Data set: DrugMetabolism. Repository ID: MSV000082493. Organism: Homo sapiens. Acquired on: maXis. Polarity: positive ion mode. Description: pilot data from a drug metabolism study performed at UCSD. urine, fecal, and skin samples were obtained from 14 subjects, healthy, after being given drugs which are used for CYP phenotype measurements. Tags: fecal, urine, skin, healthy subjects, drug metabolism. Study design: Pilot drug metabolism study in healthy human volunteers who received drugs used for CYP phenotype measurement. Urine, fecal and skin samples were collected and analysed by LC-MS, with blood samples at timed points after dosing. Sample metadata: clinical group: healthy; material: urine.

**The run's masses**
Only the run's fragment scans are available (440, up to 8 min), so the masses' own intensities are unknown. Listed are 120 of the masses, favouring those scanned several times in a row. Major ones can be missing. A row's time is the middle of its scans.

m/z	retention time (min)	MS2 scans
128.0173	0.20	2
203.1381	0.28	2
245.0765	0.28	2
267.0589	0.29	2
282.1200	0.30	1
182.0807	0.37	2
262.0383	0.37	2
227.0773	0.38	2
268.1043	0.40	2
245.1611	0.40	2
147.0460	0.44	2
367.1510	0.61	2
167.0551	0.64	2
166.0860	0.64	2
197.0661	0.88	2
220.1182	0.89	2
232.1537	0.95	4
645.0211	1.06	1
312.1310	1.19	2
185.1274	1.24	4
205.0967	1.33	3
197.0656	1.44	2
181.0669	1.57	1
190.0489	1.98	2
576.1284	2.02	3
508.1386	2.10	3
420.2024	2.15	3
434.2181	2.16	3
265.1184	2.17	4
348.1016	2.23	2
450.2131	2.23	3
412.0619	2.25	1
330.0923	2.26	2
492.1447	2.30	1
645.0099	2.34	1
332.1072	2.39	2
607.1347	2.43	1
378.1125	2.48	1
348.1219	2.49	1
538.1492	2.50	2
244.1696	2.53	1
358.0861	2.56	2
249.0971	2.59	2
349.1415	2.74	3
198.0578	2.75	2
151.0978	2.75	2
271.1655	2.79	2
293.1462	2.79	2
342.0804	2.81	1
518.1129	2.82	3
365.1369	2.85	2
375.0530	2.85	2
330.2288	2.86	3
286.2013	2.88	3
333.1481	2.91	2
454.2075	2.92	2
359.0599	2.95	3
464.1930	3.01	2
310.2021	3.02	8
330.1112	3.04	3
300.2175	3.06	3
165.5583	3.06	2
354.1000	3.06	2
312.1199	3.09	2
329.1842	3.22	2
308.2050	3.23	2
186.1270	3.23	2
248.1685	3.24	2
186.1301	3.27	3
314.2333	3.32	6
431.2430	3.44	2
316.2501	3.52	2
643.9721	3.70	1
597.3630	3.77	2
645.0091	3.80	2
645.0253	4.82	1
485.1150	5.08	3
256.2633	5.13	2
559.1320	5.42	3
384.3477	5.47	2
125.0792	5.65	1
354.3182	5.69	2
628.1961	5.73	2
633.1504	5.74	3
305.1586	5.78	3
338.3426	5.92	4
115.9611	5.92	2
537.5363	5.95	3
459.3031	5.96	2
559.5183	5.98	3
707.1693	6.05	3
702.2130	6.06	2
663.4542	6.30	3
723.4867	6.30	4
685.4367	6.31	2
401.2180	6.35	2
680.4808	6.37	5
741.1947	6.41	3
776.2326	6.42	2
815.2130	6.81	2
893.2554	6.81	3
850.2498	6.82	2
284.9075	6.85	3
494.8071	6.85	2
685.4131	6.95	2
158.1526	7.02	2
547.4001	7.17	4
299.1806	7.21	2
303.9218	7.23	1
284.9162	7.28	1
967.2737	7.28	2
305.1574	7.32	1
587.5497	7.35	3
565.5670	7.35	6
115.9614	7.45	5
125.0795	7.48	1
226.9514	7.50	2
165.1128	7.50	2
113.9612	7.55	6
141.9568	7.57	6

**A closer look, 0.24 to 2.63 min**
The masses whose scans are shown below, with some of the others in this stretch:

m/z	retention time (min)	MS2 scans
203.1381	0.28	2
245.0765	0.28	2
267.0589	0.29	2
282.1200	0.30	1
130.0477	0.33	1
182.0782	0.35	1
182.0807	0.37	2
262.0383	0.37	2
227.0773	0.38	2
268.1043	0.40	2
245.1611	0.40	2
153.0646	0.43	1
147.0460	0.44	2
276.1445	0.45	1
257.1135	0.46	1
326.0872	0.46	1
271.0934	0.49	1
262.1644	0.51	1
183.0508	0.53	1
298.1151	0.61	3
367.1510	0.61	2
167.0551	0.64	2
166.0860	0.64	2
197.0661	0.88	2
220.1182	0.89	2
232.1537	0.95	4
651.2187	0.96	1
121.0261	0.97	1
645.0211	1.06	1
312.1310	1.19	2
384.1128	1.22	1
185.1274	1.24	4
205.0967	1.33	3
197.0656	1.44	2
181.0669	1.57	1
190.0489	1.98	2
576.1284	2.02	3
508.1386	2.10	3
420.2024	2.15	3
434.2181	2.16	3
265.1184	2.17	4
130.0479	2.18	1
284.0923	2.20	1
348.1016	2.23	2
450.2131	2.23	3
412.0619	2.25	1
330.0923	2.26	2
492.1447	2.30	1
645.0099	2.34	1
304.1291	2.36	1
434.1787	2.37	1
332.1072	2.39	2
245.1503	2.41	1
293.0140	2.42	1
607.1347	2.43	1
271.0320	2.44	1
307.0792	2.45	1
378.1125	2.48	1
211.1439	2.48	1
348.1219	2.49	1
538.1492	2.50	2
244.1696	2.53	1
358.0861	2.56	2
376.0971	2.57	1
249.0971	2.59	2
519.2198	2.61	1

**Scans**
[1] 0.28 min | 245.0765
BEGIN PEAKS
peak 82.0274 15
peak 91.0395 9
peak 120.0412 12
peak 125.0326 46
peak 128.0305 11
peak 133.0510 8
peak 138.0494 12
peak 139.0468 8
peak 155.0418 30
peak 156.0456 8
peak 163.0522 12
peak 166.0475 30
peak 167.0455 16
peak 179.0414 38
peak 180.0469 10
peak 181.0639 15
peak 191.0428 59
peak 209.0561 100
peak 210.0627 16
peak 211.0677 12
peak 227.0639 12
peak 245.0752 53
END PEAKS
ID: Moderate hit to Pseudouridine, OCC1OC(c2cnc(O)nc2O)C(O)C1O; C9H12N2O6 as [M+H]+. The formula is firmer than the structure.
Peaks: 245.0752 C9H13N2O6+ precursor | 227.0639 C9H11N2O5+ (H2O lost) | 209.0561 C9H9N2O4+ (2 H2O lost) | 191.0428 C9H7N2O3+ (3 H2O lost) | 167.0455 C7H7N2O3+ (C2H6O3 lost) | 166.0475 C8H8NO3+ (CH5NO3 lost) | 125.0326 C5H5N2O2+ | 82.0274 C4H4NO+

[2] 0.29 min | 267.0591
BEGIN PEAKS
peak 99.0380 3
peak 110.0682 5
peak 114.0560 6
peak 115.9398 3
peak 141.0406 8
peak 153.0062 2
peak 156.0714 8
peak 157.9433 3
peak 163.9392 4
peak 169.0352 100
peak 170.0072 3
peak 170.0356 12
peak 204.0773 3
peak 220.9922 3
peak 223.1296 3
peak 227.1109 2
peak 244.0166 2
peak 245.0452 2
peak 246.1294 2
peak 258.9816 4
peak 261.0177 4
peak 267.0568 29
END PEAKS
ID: Comes out with scan 1, and the two masses fit one molecule, C9H12N2O6, as [M+H]+ there and [M+Na]+ here. [M+Na]+ of C9H12N2O6, probably Pseudouridine, O=c1[nH]cc(C2OC(CO)C(O)C2O)c(=O)[nH]1. This ion alone may not settle the call. (p = 0.81).
Peaks: 267.0568 C9H12N2NaO6+ precursor | 141.0406 C7H6N2Na+ | 114.0560 C5H8NO2+

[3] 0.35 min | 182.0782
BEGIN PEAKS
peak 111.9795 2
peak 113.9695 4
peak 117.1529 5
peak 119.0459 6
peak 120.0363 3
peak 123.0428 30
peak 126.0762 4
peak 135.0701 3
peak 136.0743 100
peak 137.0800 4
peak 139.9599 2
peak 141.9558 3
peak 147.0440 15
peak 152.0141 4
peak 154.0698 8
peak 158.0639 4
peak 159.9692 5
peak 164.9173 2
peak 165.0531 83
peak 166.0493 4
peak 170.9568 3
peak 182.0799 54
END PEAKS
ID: Best ion formula, uncertain: C7H13NNaO3+. A better scan would help confirm this. (p = 0.76).
Peaks: 182.0799 C7H13NNaO3+ precursor | 165.0531 C7H10NaO3+ (NH3 lost) | 136.0743 C6H11NNaO+ (CH2O2 lost) | 119.0459 C6H8NaO+ (CH5NO2 lost)

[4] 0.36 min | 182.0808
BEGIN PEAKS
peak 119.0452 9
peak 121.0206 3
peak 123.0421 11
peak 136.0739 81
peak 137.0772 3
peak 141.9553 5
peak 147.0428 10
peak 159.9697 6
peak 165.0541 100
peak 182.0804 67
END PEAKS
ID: Putatively Tyrosine (C9H11NO3, [M+H]+): NC(Cc1ccc(O)cc1)C(=O)O.
Peaks: 182.0804 C9H12NO3+ precursor | 165.0541 C9H9O3+ (NH3 lost) | 147.0428 C9H7O2+ (H2O + NH3 lost) | 136.0739 C8H10NO+ (CH2O2 lost) | 123.0421 C7H7O2+ (C2H5NO lost)

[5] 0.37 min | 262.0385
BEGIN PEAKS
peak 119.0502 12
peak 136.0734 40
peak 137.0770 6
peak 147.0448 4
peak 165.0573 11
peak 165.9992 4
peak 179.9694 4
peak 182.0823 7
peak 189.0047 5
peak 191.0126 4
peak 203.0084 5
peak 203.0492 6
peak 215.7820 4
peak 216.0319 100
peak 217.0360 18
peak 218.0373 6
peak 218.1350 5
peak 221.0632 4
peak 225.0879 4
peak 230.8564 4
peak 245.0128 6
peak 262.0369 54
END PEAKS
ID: Likely formula C9H11NO6S ([M+H]+, ion C9H12NO6S+). A better scan would help confirm this. (p = 0.83).
Candidates for C9H11NO6S [M+H]+, with the chance of each: tyrosine O-sulfate, NC(Cc1ccc(OS(=O)(=O)O)cc1)C(=O)O (0.31) | 2-amino-3-(2-sulfooxyphenyl)propanoic acid, NC(Cc1ccccc1OS(=O)(=O)O)C(=O)O (0.05) | something else (0.64)
Peaks: 262.0369 C9H12NO6S+ precursor | 245.0128 C9H9O6S+ (NH3 lost) | 216.0319 C8H10NO4S+ (CH2O2 lost) | 182.0823 C9H12NO3+ (SO3 lost) | 136.0734 C8H10NO+ | 119.0502 C8H7O+

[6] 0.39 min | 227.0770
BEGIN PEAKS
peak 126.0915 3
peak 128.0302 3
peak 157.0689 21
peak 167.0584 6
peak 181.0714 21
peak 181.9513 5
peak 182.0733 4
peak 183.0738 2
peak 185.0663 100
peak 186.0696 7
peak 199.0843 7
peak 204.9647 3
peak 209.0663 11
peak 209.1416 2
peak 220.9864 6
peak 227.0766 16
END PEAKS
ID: Tentatively 5-Acetylamino-6-formylamino-3-methyluracil, CC(=O)Nc1c(NC=O)[nH]c(=O)n(C)c1=O (C8H10N4O4, [M+H]+). A better scan would help confirm this. (p = 0.54).
Candidates for C8H10N4O4 [M+H]+, with the chance of each: 5-Acetylamino-6-formylamino-3-methyluracil, CC(=O)Nc1c(NC=O)[nH]c(=O)n(C)c1=O (0.54) | CC(=O)Nc1[nH]c(=O)n(C)c(=O)c1NC=O (0.05) | something else (0.41)
Peaks: 227.0766 C8H11N4O4+ precursor | 209.0663 C8H9N4O3+ (H2O lost) | 185.0663 C6H9N4O3+ (C2H2O lost) | 181.0714 C7H9N4O2+ (CH2O2 lost)

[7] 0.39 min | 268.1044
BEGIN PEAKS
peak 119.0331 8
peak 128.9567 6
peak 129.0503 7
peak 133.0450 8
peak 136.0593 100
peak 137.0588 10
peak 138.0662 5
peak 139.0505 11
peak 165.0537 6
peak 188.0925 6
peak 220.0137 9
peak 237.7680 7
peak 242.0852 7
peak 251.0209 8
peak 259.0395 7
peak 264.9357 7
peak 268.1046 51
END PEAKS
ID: [M+H]+ of C10H13N5O4, probably Adenosine, Nc1ncnc2c1ncn2C1OC(CO)C(O)C1O. (p = 0.74).
Candidates for C10H13N5O4 [M+H]+, with the chance of each: Adenosine, Nc1ncnc2c1ncn2C1OC(CO)C(O)C1O (0.74) | something else (0.26)
Peaks: 268.1046 C10H14N5O4+ precursor | 242.0852 C8H12N5O4+ (C2H2 lost) | 139.0505 C6H7N2O2+ | 136.0593 C4H10NO4+

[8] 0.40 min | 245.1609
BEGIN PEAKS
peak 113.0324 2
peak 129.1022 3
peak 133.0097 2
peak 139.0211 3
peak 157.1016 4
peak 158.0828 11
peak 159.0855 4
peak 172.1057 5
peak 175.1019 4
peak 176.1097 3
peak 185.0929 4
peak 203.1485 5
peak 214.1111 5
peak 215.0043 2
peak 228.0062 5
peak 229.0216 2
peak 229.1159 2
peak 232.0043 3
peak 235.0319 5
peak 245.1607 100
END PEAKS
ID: Neutral losses: C2H2O to 203.1485. By mass alone: 113.0324 C4H5N2O2+.

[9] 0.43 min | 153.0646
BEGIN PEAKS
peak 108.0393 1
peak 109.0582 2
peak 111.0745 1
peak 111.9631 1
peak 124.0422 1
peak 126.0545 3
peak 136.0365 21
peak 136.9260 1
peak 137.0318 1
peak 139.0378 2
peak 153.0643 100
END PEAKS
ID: Ion formula C7H9N2O2+; adduct and structure open. A better scan would help confirm this.

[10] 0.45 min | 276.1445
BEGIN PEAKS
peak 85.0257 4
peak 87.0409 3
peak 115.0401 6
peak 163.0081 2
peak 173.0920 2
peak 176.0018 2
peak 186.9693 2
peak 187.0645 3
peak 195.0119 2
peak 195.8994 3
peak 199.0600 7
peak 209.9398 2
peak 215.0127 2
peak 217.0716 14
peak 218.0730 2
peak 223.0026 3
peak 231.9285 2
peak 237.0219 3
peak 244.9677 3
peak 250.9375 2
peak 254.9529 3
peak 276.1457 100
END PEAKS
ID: Best ion formula, uncertain: C12H22NO6+. A better scan would help confirm this.

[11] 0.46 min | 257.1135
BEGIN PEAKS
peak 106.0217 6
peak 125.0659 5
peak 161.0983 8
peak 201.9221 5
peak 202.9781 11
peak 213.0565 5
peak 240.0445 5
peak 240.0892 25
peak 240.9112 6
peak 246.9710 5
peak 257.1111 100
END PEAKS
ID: Best ion formula, uncertain: C11H17N2O5+. A better scan would help confirm this.

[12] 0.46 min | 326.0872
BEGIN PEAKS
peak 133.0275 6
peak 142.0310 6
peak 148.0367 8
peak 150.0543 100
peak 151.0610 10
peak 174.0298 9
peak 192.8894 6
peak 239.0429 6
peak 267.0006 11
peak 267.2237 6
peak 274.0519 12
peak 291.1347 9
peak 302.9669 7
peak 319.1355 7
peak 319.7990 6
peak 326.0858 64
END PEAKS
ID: Likely formula C14H15NO8 ([M+H]+, ion C14H16NO8+). A better scan would help confirm this. (p = 0.87).
Peaks: 326.0858 C14H16NO8+ precursor | 274.0519 C10H12NO8+ (C4H4 lost) | 151.0610 C5H11O5+ | 150.0543 C8H8NO2+ | 133.0275 C8H5O2+

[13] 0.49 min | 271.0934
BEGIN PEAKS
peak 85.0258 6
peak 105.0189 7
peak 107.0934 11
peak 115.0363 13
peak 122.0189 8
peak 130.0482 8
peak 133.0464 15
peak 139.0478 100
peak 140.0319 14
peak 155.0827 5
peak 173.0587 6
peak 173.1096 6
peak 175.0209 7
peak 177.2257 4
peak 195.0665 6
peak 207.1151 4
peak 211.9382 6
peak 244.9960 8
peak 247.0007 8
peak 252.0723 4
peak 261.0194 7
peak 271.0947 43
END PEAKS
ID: Likely formula C11H14N2O6 ([M+H]+, ion C11H15N2O6+). A better scan would help confirm this. (p = 0.80).
Candidates for C11H14N2O6 [M+H]+, with the chance of each: 1 Beta-ribofuranosylpyridin-4-one 3-carboxamide, NC(=O)c1cn(C2OC(CO)C(O)C2O)ccc1=O (0.13) | NC(=O)c1cccn(C2OC(CO)C(O)C2O)c1=O (0.05) | something else (0.82)
Peaks: 140.0319 C6H6NO3+ | 130.0482 C5H8NO3+ | 105.0189 C3H5O4+

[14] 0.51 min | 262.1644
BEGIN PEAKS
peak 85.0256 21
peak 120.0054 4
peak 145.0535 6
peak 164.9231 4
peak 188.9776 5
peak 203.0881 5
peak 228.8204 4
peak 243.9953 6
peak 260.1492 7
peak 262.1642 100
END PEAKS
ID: Best ion formula, uncertain: C12H24NO5+. A better scan would help confirm this.

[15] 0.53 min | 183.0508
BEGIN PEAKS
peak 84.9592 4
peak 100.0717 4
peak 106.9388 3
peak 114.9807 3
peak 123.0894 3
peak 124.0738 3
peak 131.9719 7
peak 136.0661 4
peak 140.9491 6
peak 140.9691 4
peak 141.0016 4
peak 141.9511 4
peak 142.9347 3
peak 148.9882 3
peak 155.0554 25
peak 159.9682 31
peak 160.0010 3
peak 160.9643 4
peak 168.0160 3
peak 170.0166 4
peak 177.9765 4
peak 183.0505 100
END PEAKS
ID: Best ion formula, uncertain: C6H7N4O3+. A better scan would help confirm this.

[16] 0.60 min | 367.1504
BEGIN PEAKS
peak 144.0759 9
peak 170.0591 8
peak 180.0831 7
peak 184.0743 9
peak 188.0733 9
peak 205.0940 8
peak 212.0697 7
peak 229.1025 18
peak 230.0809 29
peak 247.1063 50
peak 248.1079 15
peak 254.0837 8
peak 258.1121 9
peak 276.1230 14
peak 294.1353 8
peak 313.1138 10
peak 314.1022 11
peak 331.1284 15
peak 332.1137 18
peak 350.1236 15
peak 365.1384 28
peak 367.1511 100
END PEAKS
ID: [M+H]+ of C17H22N2O7; a weak lead is Tryptophan 2-C-mannoside, NC(Cc1c(C2OC(CO)C(O)C(O)C2O)[nH]c2ccccc12)C(=O)O or something close to it. (p = 0.64).
Candidates for C17H22N2O7 [M+H]+, with the chance of each: Tryptophan 2-C-mannoside, NC(Cc1c(C2OC(CO)C(O)C(O)C2O)[nH]c2ccccc12)C(=O)O (0.39) | O=C(O)C1Cc2c([nH]c3ccccc23)C(C(O)C(O)C(O)C(O)CO)N1 (0.09) | something else (0.52)
Peaks: 367.1511 C17H23N2O7+ precursor | 350.1236 C17H20NO7+ (NH3 lost) | 332.1137 C17H18NO6+ (H2O + NH3 lost) | 331.1284 C17H19N2O5+ (2 H2O lost) | 314.1022 C17H16NO5+ (2 H2O + NH3 lost) | 294.1353 C15H20NO5+ (C2H3NO2 lost) | 276.1230 C15H18NO4+ (C2H5NO3 lost) | 258.1121 C15H16NO3+ | 247.1063 C13H15N2O3+ | 230.0809 C13H12NO3+ | 229.1025 C6H17N2O7+ | 170.0591 C11H8NO+

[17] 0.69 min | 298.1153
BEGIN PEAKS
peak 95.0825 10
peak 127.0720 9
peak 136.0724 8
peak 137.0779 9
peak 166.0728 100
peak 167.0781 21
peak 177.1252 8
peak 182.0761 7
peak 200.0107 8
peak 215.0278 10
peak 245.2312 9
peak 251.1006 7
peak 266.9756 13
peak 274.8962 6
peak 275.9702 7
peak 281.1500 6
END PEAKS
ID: Ion formula C11H16N5O5+; adduct and structure open. (p = 0.92). Likely class: Purine nucleosides.
Peaks: 182.0761 C4H12N3O5+

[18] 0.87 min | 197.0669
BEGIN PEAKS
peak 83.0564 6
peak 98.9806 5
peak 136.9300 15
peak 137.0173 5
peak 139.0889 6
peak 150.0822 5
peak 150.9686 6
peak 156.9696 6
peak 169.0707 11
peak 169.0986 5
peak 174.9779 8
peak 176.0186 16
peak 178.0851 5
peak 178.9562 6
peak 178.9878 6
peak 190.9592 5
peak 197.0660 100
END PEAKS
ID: Ion formula C7H9N4O3+; adduct and structure open. A better scan would help confirm this.

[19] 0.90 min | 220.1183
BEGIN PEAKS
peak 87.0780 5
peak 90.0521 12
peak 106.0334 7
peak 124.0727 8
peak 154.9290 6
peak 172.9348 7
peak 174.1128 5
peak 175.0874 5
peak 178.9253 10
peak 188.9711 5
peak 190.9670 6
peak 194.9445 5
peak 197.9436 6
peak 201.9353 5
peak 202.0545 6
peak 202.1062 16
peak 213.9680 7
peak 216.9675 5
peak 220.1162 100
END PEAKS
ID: Ion formula C9H18NO5+; adduct and structure open. A better scan would help confirm this.

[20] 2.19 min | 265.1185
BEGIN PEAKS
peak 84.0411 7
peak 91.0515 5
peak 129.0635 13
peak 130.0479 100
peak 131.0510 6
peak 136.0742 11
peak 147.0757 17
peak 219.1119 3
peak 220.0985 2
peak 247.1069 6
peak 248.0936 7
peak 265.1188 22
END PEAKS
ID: [M+H]+, C13H16N2O4, NC(=O)CCC(NC(=O)Cc1ccccc1)C(=O)O, Phenylacetylglutamine [level 2].
Peaks: 265.1188 C13H17N2O4+ precursor | 247.1069 C13H15N2O3+ (H2O lost) | 147.0757 C5H11N2O3+ (piece *NC(CCC(N)=O)C(=O)O) | 136.0742 C8H10NO+ (piece *NC(=O)Cc1ccccc1) | 130.0479 C5H8NO3+ (piece *C(CCC(N)=O)C(=O)O) | 91.0515 C2H7N2O2+

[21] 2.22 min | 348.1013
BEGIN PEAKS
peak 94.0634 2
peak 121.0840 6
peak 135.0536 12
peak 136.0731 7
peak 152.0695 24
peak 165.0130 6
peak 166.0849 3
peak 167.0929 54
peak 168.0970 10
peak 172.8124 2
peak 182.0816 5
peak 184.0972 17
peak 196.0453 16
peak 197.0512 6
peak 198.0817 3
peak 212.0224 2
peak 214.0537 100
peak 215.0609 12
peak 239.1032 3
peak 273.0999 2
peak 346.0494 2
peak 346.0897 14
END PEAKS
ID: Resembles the [M+H]+ spectrum of 5-hydroxyomeprazole (COc1ccc2[nH]c(S(=O)Cc3ncc(CO)c(OC)c3C)nc2c1, m/z 362.1169); the precursor differs by -CH2. Likely C16H17N3O4S, observed as [M+H]+. Most simply one CH2 fewer (demethylated form or lower homolog), position undetermined. Treat the relationship as a lead only.
Peaks: 214.0537 C9H12NO3S+ | 184.0972 C9H14NO3+ | 182.0816 C9H12NO3+ | 166.0849 C9H12NO2+ | 152.0695 C8H10NO2+ | 135.0536 C7H7N2O+

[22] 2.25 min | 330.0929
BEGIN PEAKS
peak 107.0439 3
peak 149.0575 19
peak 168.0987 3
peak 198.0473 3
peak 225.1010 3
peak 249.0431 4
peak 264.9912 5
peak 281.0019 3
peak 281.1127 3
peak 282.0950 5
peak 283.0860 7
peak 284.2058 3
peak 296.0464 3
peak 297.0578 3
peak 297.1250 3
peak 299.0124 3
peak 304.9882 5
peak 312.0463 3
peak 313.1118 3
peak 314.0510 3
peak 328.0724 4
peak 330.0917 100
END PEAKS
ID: Best ion formula, uncertain: C16H16N3O3S+. This ion alone may not settle the call.

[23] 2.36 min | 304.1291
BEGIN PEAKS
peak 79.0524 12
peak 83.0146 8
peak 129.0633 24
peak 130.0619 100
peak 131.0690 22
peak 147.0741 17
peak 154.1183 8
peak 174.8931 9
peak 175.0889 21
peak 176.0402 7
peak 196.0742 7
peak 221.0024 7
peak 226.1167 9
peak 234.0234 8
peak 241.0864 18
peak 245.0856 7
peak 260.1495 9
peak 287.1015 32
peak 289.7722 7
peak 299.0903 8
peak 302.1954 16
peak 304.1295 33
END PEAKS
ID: Likely formula C15H17N3O4 ([M+H]+, ion C15H18N3O4+). (p = 0.96). Likely class: Carboxylic acids and derivatives.
Candidates for C15H17N3O4 [M+H]+, with the chance of each: indol-3-ylacetylglutamine, NC(=O)CCC(NC(=O)Cc1c[nH]c2ccccc12)C(=O)O (0.39) | NC(=O)CCC(NC(=O)Cc1cc2ccccc2[nH]1)C(=O)O (0.04) | something else (0.57)
Peaks: 304.1295 C15H18N3O4+ precursor | 287.1015 C15H15N2O4+ (NH3 lost) | 196.0742 C13H10NO+ | 147.0741 C5H11N2O3+ | 131.0690 C6H11O3+ | 79.0524 C6H7+

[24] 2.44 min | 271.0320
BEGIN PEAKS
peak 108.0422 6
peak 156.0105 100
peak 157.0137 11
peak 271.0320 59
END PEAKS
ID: [M+H]+, C9H10N4O2S2, Cc1nnc(NS(=O)(=O)c2ccc(N)cc2)s1, sulfamethizole [level 2].
Peaks: 271.0320 C9H11N4O2S2+ precursor | 156.0105 C6H6NO2S+ (piece *S(=O)(=O)c1ccc(N)cc1)

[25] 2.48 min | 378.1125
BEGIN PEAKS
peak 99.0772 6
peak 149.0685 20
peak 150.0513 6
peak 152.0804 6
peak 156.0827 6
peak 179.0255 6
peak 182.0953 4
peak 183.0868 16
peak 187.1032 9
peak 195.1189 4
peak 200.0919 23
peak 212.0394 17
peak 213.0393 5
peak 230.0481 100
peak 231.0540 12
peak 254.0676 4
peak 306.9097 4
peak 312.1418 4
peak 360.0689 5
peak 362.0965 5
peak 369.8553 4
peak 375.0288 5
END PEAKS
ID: Likely formula C17H19N3O5S ([M+H]+, ion C17H20N3O5S+). (p = 0.79).
Peaks: 230.0481 C9H12NO4S+ | 200.0919 C9H14NO4+ | 179.0255 C8H7N2OS+ | 156.0827 C8H14NS+ | 152.0804 C7H10N3O+ | 150.0513 C3H8N3O4+

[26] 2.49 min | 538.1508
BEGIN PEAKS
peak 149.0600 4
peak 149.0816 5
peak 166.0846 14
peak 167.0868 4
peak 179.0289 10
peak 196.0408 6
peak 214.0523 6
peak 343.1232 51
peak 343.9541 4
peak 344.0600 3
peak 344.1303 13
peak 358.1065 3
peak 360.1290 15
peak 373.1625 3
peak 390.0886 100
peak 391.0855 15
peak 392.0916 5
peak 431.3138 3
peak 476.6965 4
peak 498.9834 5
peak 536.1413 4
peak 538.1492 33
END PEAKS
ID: C23H27N3O10S, [M+H]+: COc1ccc2[nH]c(S(=O)Cc3ncc(COC4OC(C(=O)O)C(O)C(O)C4O)c(OC)c3C)nc2c1 or an isomer (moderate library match).
Peaks: 538.1492 C23H28N3O10S+ precursor | 343.1232 C22H19N2S+ | 214.0523 C9H12NO3S+ | 196.0408 C9H10NO2S+ | 179.0289 C4H7N2O6+ | 166.0846 C9H12NO2+

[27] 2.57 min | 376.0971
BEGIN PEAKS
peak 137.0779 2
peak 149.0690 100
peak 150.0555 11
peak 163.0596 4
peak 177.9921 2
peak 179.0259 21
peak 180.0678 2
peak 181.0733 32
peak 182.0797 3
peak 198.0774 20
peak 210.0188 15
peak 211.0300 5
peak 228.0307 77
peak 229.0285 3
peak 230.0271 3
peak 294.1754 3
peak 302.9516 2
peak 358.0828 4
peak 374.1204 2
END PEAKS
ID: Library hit: COc1ccc2[nH]c(S(=O)Cc3ncc(C(=O)O)c(OC)c3C)nc2c1; C17H17N3O5S; [M+H]+. Stereochemistry is not determined.
Peaks: 358.0828 C17H16N3O4S+ (H2O lost) | 230.0271 C12H8NO2S+ | 228.0307 C9H10NO4S+ (piece *S(=O)Cc1ncc(C(=O)O)c(OC)c1C) | 182.0797 C9H12NO3+ (piece *Cc1ncc(C(=O)O)c(OC)c1C) | 179.0259 C8H7N2OS+ | 163.0596 C6H11O5+ | 150.0555 C8H8NO2+ | 149.0690 C8H9N2O+ (piece *c1nc2cc(OC)ccc2[nH]1)

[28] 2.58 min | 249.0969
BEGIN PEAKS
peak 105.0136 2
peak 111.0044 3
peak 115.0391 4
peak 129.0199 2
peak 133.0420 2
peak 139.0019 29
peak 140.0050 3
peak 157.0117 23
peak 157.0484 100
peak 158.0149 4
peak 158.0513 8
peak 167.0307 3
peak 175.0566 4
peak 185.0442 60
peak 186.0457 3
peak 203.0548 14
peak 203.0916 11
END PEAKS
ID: Likely formula C10H16O7 ([M+H]+, ion C10H17O7+). (p = 0.98).
Peaks: 203.0916 C9H15O5+ (CH2O2 lost) | 203.0548 C8H11O6+ (C2H6O lost) | 185.0442 C8H9O5+ | 157.0484 C7H9O4+ (C3H8O3 lost)

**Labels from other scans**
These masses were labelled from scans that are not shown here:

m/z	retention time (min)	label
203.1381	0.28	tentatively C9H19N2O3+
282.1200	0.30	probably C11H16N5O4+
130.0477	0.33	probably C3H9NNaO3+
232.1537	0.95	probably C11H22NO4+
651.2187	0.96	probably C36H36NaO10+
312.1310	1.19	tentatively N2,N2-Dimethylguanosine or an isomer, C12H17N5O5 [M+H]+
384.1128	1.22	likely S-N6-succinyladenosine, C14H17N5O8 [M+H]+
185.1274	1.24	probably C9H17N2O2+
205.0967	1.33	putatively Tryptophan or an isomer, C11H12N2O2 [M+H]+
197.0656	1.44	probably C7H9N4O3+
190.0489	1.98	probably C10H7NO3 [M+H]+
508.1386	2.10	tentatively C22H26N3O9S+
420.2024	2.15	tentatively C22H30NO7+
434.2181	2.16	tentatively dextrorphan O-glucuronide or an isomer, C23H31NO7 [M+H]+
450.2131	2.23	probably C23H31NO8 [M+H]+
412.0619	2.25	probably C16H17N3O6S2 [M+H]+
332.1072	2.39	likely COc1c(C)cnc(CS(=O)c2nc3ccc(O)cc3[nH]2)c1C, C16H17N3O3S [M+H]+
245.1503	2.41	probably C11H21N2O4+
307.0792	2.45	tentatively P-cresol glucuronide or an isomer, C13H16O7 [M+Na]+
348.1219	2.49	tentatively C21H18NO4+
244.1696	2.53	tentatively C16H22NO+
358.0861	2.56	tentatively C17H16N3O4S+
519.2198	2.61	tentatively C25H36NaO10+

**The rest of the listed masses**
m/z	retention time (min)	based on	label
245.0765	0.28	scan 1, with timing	probably [M+H]+ of the molecule that gives 267.0589 (likely Pseudouridine)
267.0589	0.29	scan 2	likely Pseudouridine, C9H12N2O6 [M+Na]+
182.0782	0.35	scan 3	tentatively C7H13NNaO3+
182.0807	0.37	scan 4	putatively Tyrosine, C9H11NO3 [M+H]+
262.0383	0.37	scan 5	probably C9H11NO6S [M+H]+
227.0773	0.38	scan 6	tentatively 5-Acetylamino-6-formylamino-3-methyluracil, C8H10N4O4 [M+H]+
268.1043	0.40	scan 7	likely Adenosine, C10H13N5O4 [M+H]+
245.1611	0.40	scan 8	unassigned
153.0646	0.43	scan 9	probably C7H9N2O2+
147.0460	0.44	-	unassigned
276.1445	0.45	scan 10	tentatively C12H22NO6+
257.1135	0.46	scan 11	tentatively C11H17N2O5+
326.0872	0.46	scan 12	probably C14H15NO8 [M+H]+
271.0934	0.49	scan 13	probably C11H14N2O6 [M+H]+
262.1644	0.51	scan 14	tentatively C12H24NO5+
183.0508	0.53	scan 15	tentatively C6H7N4O3+
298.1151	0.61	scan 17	C11H16N5O5+
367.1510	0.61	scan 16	tentatively Tryptophan 2-C-mannoside or an isomer, C17H22N2O7 [M+H]+
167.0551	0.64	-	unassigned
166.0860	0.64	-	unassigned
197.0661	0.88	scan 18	probably C7H9N4O3+
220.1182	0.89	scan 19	probably C9H18NO5+
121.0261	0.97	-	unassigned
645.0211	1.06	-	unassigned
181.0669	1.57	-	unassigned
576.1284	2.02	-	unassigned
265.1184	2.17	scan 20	putatively Phenylacetylglutamine, C13H16N2O4 [M+H]+
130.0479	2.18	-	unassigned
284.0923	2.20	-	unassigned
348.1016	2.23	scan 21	probably C16H17N3O4S [M+H]+
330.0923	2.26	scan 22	tentatively C16H16N3O3S+
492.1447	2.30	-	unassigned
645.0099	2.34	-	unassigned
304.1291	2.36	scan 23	probably C15H17N3O4 [M+H]+
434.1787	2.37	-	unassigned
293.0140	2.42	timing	probably [M+Na]+ of the molecule that gives 271.0320 (putatively sulfamethizole), often an added standard
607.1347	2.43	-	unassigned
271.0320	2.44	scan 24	putatively sulfamethizole, C9H10N4O2S2 [M+H]+, often an added standard
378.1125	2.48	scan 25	probably C17H19N3O5S [M+H]+
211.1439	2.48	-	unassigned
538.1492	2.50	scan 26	tentatively COc1ccc2[nH]c(S(=O)Cc3ncc(COC4OC(C(=O)O)C(O)C(O)C4O)c(OC)c3C)nc2c1 or an isomer, C23H27N3O10S [M+H]+
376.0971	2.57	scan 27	putatively COc1ccc2[nH]c(S(=O)Cc3ncc(C(=O)O)c(OC)c3C)nc2c1, C17H17N3O5S [M+H]+
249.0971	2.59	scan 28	probably C10H16O7 [M+H]+

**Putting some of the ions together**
- At 0.29 min, 2 masses probably come from one molecule, likely Pseudouridine (C9H12N2O6): 267.0589 [M+Na]+ and 245.0765 [M+H]+.
- At 2.44 min, 2 masses probably come from one molecule, putatively sulfamethizole (C9H10N4O2S2), often an added standard: 271.0320 [M+H]+ and 293.0140 [M+Na]+.